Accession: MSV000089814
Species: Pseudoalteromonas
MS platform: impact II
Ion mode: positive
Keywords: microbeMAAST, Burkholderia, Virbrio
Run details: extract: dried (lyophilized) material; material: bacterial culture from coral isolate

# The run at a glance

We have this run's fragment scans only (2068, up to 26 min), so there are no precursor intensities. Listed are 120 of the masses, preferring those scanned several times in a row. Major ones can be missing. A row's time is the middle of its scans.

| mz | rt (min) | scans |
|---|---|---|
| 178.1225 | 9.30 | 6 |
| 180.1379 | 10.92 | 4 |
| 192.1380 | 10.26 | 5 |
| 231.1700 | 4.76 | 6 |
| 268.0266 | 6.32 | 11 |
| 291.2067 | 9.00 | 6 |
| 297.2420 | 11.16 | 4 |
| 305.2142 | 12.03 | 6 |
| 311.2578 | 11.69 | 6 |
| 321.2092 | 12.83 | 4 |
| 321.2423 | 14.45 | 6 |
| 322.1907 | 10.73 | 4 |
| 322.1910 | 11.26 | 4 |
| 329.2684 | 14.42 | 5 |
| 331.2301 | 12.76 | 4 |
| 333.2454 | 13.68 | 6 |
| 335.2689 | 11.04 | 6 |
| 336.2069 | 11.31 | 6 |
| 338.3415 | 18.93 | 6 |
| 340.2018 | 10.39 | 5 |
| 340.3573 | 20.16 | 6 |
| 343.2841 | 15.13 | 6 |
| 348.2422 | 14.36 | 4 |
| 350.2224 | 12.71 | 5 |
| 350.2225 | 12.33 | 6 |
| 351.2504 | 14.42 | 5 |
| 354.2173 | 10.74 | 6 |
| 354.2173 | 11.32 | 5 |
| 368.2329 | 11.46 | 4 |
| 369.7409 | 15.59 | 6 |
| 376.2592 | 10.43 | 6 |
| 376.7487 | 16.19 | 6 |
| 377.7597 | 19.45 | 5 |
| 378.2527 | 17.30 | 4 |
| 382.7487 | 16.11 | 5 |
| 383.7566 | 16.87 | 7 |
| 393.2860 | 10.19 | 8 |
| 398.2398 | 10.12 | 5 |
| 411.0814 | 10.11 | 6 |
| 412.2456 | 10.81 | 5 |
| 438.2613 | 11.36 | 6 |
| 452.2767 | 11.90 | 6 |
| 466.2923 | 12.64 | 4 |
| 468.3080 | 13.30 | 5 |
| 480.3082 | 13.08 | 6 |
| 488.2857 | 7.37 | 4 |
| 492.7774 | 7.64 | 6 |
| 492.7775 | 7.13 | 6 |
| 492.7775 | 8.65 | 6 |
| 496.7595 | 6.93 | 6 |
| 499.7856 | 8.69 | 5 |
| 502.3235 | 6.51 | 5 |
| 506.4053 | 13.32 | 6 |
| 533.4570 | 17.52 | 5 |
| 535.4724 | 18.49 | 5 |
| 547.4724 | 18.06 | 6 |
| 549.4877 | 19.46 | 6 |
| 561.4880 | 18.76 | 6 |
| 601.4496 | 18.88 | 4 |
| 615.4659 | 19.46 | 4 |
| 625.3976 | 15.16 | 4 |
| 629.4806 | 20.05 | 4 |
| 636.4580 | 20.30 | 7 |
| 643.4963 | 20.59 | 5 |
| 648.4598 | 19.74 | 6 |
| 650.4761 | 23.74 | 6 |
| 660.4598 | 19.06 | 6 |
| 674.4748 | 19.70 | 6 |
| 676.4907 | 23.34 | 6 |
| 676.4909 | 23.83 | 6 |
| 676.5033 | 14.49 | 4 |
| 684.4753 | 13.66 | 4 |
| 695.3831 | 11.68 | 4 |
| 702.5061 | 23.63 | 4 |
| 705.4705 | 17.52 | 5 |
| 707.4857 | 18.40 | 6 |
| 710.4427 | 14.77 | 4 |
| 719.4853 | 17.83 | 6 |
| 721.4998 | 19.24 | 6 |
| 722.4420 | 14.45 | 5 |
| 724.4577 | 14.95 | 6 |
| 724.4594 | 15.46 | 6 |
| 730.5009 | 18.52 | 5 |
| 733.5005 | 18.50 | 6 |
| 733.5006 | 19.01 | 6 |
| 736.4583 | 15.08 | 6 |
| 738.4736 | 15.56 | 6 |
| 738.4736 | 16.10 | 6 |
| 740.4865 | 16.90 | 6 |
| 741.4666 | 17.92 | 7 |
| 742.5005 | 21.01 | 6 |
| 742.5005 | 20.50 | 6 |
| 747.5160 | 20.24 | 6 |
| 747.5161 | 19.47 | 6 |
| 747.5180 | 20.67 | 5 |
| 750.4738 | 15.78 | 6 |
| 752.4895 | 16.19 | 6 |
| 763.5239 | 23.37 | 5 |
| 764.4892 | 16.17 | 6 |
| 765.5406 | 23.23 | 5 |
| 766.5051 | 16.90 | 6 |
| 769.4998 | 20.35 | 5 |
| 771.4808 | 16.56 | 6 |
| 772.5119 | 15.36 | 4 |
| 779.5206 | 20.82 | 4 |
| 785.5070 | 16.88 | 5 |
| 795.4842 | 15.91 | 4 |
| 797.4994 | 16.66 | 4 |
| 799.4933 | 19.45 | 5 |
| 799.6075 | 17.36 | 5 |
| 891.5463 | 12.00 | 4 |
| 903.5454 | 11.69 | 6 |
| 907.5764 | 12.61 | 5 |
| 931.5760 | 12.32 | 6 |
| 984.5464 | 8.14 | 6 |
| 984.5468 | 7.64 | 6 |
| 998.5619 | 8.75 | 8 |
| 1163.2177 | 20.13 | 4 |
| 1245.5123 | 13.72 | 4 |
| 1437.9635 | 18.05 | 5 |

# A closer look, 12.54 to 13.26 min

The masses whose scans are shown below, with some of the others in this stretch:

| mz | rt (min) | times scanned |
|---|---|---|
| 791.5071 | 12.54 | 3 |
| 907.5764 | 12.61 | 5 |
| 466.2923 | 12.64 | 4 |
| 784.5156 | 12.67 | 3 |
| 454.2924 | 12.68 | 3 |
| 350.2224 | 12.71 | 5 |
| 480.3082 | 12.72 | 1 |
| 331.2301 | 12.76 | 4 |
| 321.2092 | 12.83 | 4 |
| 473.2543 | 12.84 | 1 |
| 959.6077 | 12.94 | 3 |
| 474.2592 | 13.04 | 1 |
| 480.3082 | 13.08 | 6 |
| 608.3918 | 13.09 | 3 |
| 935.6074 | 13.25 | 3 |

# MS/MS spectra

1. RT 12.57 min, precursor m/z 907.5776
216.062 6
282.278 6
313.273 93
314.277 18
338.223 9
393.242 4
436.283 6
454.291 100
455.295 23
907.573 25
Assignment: Composition C42H89N2O14P2+; not identified further. Likely class: Glycerophospholipids.
Peak formulas, by exact mass:
- 216.062 C5H15NO6P+
- 282.278 C18H36NO+
- 313.273 C19H37O3+
- 907.573 C42H89N2O14P2+ precursor

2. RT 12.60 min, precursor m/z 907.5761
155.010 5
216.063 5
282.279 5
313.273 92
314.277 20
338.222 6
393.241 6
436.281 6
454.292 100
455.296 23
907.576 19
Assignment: Composition C42H89N2O14P2+; not identified further. Likely class: Glycerophospholipids.
Peak formulas, by exact mass:
- 216.063 C5H15NO6P+
- 282.279 C18H36NO+
- 313.273 C19H37O3+
- 436.281 C21H43NO6P+
- 454.292 C21H45NO7P+
- 907.576 C42H89N2O14P2+ precursor

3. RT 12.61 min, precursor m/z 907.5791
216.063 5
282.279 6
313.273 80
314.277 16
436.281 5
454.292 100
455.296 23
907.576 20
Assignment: Composition C42H89N2O14P2+; not identified further. Likely class: Glycerophospholipids.
Peak formulas, by exact mass:
- 216.063 C5H15NO6P+
- 282.279 C18H36NO+
- 313.273 C19H37O3+
- 436.281 C21H43NO6P+
- 454.292 C21H45NO7P+
- 907.576 C42H89N2O14P2+ precursor

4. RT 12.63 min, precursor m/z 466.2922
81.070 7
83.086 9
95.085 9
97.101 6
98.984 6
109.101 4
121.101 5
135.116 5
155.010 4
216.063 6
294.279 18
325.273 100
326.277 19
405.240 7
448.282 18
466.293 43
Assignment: [M+H]+ of LPE 17:1, C22H44NO7P (rule-based lipid annotation). The chain is known only by its carbons and double bonds.
Peak formulas, by exact mass:
- 81.070 C6H9+
- 83.086 C6H11+
- 95.085 C7H11+
- 97.101 C7H13+
- 98.984 H4O4P+
- 109.101 C8H13+
- 121.101 C9H13+
- 135.116 C10H15+
- 155.010 C3H8O5P+
- 216.063 C5H15NO6P+
- 294.279 C19H36NO+
- 325.273 C20H37O3+
- 405.240 C20H38O6P+ (C2H7NO lost)
- 448.282 C22H43NO6P+ (H2O lost)
- 466.293 C22H45NO7P+ precursor

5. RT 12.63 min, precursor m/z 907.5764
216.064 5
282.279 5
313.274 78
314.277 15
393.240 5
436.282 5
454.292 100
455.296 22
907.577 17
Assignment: Composition C42H89N2O14P2+; not identified further. Likely class: Glycerophospholipids.
Peak formulas, by exact mass:
- 216.064 C5H15NO6P+
- 282.279 C18H36NO+
- 313.274 C19H37O3+
- 393.240 C19H38O6P+
- 436.282 C21H43NO6P+
- 454.292 C21H45NO7P+
- 907.577 C42H89N2O14P2+ precursor

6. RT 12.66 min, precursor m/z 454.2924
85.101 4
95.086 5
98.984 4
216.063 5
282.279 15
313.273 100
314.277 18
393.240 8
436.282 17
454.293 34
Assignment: [M+H]+ of LPE 16:0, C21H44NO7P (rule-based lipid annotation). Branching and the place of the chain on the backbone are not determined.
Peak formulas, by exact mass:
- 85.101 C6H13+
- 95.086 C7H11+
- 98.984 H4O4P+
- 216.063 C5H15NO6P+
- 282.279 C18H36NO+
- 313.273 C19H37O3+
- 393.240 C19H38O6P+ (C2H7NO lost)
- 436.282 C21H43NO6P+ (H2O lost)
- 454.293 C21H45NO7P+ precursor

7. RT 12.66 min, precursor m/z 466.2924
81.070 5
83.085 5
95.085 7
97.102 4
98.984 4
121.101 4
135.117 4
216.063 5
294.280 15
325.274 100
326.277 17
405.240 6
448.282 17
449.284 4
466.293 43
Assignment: Fragments are those of a lysophosphatidylethanolamine. Mass fits LPE 17:1, C22H44NO7P, as [M+H]+.
Peak formulas, by exact mass:
- 81.070 C6H9+
- 83.085 C6H11+
- 95.085 C7H11+
- 97.102 C7H13+
- 98.984 H4O4P+
- 121.101 C9H13+
- 135.117 C10H15+
- 216.063 C5H15NO6P+
- 294.280 C19H36NO+
- 325.274 C20H37O3+
- 405.240 C20H38O6P+ (C2H7NO lost)
- 448.282 C22H43NO6P+ (H2O lost)
- 466.293 C22H45NO7P+ precursor

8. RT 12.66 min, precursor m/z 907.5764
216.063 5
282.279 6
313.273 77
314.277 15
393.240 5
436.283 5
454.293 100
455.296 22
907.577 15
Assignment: Appears at about the same time as scan 6, and the two masses fit one molecule, C21H44NO7P, as [M+H]+ there and [2M+H]+ here. So this ion is probably C42H89N2O14P2+.
Peak formulas, by exact mass:
- 216.063 C5H15NO6P+
- 282.279 C18H36NO+
- 313.273 C19H37O3+
- 393.240 C19H38O6P+
- 454.293 C21H45NO7P+
- 907.577 C42H89N2O14P2+ precursor

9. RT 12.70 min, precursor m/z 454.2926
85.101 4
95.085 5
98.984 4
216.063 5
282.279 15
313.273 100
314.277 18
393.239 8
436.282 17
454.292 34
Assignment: Lipid: LPE 16:0 (C21H44NO7P, [M+H]+).
Peak formulas, by exact mass:
- 85.101 C6H13+
- 95.085 C7H11+
- 98.984 H4O4P+
- 216.063 C5H15NO6P+
- 282.279 C18H36NO+
- 313.273 C19H37O3+
- 393.239 C19H38O6P+ (C2H7NO lost)
- 436.282 C21H43NO6P+ (H2O lost)
- 454.292 C21H45NO7P+ precursor

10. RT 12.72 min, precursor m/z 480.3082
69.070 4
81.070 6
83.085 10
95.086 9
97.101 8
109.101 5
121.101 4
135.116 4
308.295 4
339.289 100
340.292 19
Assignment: Fragments are those of a lysophosphatidylethanolamine. Mass fits LPE 18:1, C23H46NO7P, as [M+H]+.
Peak formulas, by exact mass:
- 69.070 C5H9+
- 81.070 C6H9+
- 83.085 C6H11+
- 95.086 C7H11+
- 97.101 C7H13+
- 109.101 C8H13+
- 121.101 C9H13+
- 135.116 C10H15+
- 308.295 C20H38NO+
- 339.289 C21H39O3+

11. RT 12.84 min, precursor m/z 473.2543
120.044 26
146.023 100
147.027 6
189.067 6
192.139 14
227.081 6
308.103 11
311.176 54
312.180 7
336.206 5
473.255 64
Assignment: Best ion formula, uncertain: C28H33N4O3+.
Peak formulas, by exact mass:
- 120.044 C7H6NO+
- 192.139 C12H18NO+
- 227.081 C13H11N2O2+
- 308.103 C17H14N3O3+
- 311.176 C19H23N2O2+
- 336.206 C21H26N3O+
- 473.255 C28H33N4O3+ precursor

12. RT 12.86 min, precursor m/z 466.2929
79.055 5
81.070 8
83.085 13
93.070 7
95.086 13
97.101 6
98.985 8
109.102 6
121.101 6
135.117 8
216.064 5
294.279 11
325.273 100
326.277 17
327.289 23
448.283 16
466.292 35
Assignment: Level 3: LPE 17:1 | C22H44NO7P | [M+H]+.
Peak formulas, by exact mass:
- 79.055 C6H7+
- 81.070 C6H9+
- 83.085 C6H11+
- 93.070 C7H9+
- 95.086 C7H11+
- 97.101 C7H13+
- 98.985 H4O4P+
- 109.102 C8H13+
- 121.101 C9H13+
- 135.117 C10H15+
- 216.064 C5H15NO6P+
- 294.279 C19H36NO+
- 325.273 C20H37O3+
- 327.289 C20H39O3+
- 448.283 C22H43NO6P+ (H2O lost)
- 466.292 C22H45NO7P+ precursor

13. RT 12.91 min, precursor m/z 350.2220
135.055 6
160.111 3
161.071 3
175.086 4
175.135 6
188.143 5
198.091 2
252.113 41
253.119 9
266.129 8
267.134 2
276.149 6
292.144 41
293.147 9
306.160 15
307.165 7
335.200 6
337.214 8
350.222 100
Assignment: [M+H]+ of C22H27N3O; a weak lead is CCc1[nH]c(C=C2N=C(c3ccc[nH]3)C=C2OC)c2c1CCCC2CC or something close to it. Likely class: Pyrroles.
Peak formulas, by exact mass:
- 135.055 C7H7N2O+
- 160.111 C11H14N+
- 161.071 C9H9N2O+
- 175.086 C10H11N2O+
- 175.135 C12H17N+•
- 188.143 C13H18N+
- 198.091 C13H12NO+
- 252.113 C15H14N3O+ (C7H14 lost)
- 266.129 C16H16N3O+ (C6H12 lost)
- 276.149 C18H18N3+ (C4H10O lost)
- 292.144 C18H18N3O+ (C4H10 lost)
- 306.160 C19H20N3O+ (C3H8 lost)
- 335.200 C21H25N3O+•
- 337.214 C21H27N3O+•
- 350.222 C22H28N3O+ precursor
Possible structures for C22H27N3O [M+H]+ (probability):
- CCc1[nH]c(C=C2N=C(c3ccc[nH]3)C=C2OC)c2c1CCCC2CC: 12%
- COC1=CC(c2ccc[nH]2)=NC1=Cc1[nH]c(C)c2c1C(C(C)C)CCC2 (in silico): 7%
- something else: 81%

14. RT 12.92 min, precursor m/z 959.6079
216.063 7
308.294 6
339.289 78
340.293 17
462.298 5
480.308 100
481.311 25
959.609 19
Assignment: Composition C46H93N2O14P2+; not identified further. Likely class: Glycerophospholipids.
Peak formulas, by exact mass:
- 216.063 C5H15NO6P+
- 308.294 C20H38NO+
- 339.289 C21H39O3+
- 462.298 C23H45NO6P+
- 480.308 C23H47NO7P+
- 959.609 C46H93N2O14P2+ precursor

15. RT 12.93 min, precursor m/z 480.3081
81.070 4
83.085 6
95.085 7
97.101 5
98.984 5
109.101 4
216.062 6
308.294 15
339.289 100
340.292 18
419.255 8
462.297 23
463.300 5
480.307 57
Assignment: Level 3: LPE 18:1 | C23H46NO7P | [M+H]+.
Peak formulas, by exact mass:
- 81.070 C6H9+
- 83.085 C6H11+
- 95.085 C7H11+
- 97.101 C7H13+
- 98.984 H4O4P+
- 109.101 C8H13+
- 216.062 C5H15NO6P+
- 308.294 C20H38NO+
- 339.289 C21H39O3+
- 419.255 C21H40O6P+ (C2H7NO lost)
- 462.297 C23H45NO6P+ (H2O lost)
- 480.307 C23H47NO7P+ precursor

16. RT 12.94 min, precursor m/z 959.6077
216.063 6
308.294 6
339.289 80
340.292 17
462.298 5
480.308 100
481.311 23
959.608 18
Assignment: Composition C46H93N2O14P2+; not identified further. Likely class: Glycerophospholipids.
Peak formulas, by exact mass:
- 216.063 C5H15NO6P+
- 308.294 C20H38NO+
- 339.289 C21H39O3+
- 480.308 C23H47NO7P+
- 959.608 C46H93N2O14P2+ precursor

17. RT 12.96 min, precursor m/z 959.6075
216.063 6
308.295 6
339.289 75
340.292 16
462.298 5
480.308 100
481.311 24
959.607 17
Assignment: Composition C46H93N2O14P2+; not identified further. Likely class: Glycerophospholipids.
Peak formulas, by exact mass:
- 216.063 C5H15NO6P+
- 308.295 C20H38NO+
- 339.289 C21H39O3+
- 462.298 C23H45NO6P+
- 480.308 C23H47NO7P+
- 959.607 C46H93N2O14P2+ precursor

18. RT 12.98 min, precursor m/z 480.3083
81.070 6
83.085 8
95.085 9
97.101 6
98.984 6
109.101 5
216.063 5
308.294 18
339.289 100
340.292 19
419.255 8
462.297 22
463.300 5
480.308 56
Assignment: [M+H]+ of LPE 18:1, C23H46NO7P (rule-based lipid annotation).
Peak formulas, by exact mass:
- 81.070 C6H9+
- 83.085 C6H11+
- 95.085 C7H11+
- 97.101 C7H13+
- 98.984 H4O4P+
- 109.101 C8H13+
- 216.063 C5H15NO6P+
- 308.294 C20H38NO+
- 339.289 C21H39O3+
- 419.255 C21H40O6P+ (C2H7NO lost)
- 462.297 C23H45NO6P+ (H2O lost)
- 480.308 C23H47NO7P+ precursor

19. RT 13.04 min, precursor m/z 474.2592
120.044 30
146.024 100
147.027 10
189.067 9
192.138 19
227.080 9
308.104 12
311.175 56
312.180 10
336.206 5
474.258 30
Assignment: Best ion formula, uncertain: C25H36N3O6+.
Peak formulas, by exact mass:
- 120.044 C7H6NO+
- 192.138 C12H18NO+
- 311.175 C19H23N2O2+
- 336.206 C21H26N3O+
- 474.258 C25H36N3O6+ precursor
Possible structures for C25H35N3O6 [M+H]+ (probability):
- COC1CCC2CCN(C)C(=O)C(C)C(OC)CN(C)C(=O)c3cccc(C#N)c3OCC1O2: 17%
- COC1CCC2CCOc3c(C#N)cccc3C(=O)N(C)CC(OC)C(C)C(=O)N(C)CC1O2: 7%
- COC1CCC2CCN(C)C(=O)C(C)C(OC)CN(C)C(=O)c3cc(C#N)ccc3OCC1O2: 7%
- COC1CCC2CCOc3ccc(C#N)cc3C(=O)N(C)CC(OC)C(C)C(=O)N(C)CC1O2: 6%
- something else: 63%

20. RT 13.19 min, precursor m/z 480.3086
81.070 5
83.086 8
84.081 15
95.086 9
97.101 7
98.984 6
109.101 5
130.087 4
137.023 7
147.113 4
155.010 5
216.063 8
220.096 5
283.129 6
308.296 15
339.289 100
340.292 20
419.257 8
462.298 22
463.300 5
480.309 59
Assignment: Fragments are those of a lysophosphatidylethanolamine. Mass fits LPE 18:1, C23H46NO7P, as [M+H]+.
Peak formulas, by exact mass:
- 81.070 C6H9+
- 83.086 C6H11+
- 84.081 C5H10N+
- 95.086 C7H11+
- 97.101 C7H13+
- 98.984 H4O4P+
- 109.101 C8H13+
- 130.087 C6H12NO2+
- 137.023 C7H5O3+
- 155.010 C3H8O5P+
- 216.063 C5H15NO6P+
- 220.096 C12H14NO3+
- 339.289 C21H39O3+
- 419.257 C21H40O6P+ (C2H7NO lost)
- 462.298 C23H45NO6P+ (H2O lost)
- 480.309 C23H47NO7P+ precursor

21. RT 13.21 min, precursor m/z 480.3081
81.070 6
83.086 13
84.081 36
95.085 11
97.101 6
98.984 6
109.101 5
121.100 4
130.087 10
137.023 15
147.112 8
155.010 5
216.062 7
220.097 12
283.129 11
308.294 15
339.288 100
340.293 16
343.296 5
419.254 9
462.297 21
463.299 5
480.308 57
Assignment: LPE 18:1, C23H46NO7P, [M+H]+; lysophosphatidylethanolamine by its class-specific fragments.
Peak formulas, by exact mass:
- 81.070 C6H9+
- 83.086 C6H11+
- 84.081 C5H10N+
- 95.085 C7H11+
- 97.101 C7H13+
- 98.984 H4O4P+
- 109.101 C8H13+
- 121.100 C9H13+
- 130.087 C6H12NO2+
- 137.023 C7H5O3+
- 155.010 C3H8O5P+
- 216.062 C5H15NO6P+
- 220.097 C12H14NO3+
- 308.294 C20H38NO+
- 339.288 C21H39O3+
- 462.297 C23H45NO6P+ (H2O lost)
- 480.308 C23H47NO7P+ precursor

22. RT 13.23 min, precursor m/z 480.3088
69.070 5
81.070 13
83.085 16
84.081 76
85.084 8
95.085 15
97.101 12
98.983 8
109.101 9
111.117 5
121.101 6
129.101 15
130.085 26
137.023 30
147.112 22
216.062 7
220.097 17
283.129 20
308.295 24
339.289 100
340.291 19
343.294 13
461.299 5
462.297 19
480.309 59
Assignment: Level 3: LPE 18:1 | C23H46NO7P | [M+H]+.
Peak formulas, by exact mass:
- 69.070 C5H9+
- 81.070 C6H9+
- 83.085 C6H11+
- 84.081 C5H10N+
- 95.085 C7H11+
- 97.101 C7H13+
- 98.983 H4O4P+
- 109.101 C8H13+
- 111.117 C8H15+
- 121.101 C9H13+
- 130.085 C6H12NO2+
- 137.023 C7H5O3+
- 220.097 C12H14NO3+
- 308.295 C20H38NO+
- 339.289 C21H39O3+
- 462.297 C23H45NO6P+ (H2O lost)
- 480.309 C23H47NO7P+ precursor

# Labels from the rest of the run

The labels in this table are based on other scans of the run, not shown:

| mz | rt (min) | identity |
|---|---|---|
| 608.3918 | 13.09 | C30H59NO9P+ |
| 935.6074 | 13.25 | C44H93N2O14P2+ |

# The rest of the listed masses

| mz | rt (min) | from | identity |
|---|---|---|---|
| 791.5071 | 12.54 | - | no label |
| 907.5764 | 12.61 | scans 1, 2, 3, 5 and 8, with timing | probably [2M+H]+ of the molecule that gives 454.2924 (LPE 16:0) |
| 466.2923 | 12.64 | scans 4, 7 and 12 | LPE 17:1, C22H44NO7P [M+H]+ |
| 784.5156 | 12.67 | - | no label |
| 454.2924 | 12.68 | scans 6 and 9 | LPE 16:0, C21H44NO7P [M+H]+ |
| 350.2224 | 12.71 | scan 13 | tentatively CCc1[nH]c(C=C2N=C(c3ccc[nH]3)C=C2OC)c2c1CCCC2CC or an isomer, C22H27N3O [M+H]+ |
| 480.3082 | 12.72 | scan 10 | LPE 18:1, C23H46NO7P [M+H]+ |
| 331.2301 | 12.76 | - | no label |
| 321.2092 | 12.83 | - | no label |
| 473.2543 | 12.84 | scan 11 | tentatively C28H33N4O3+ |
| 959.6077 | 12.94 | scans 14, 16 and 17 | C46H93N2O14P2+ |
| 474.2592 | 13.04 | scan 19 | tentatively C25H36N3O6+ |
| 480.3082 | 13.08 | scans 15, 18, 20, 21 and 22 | LPE 18:1, C23H46NO7P [M+H]+ |

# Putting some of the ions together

- At 12.68 min, 2 masses probably come from one molecule, LPE 16:0 (C21H44NO7P): 454.2924 [M+H]+ and 907.5764 [2M+H]+.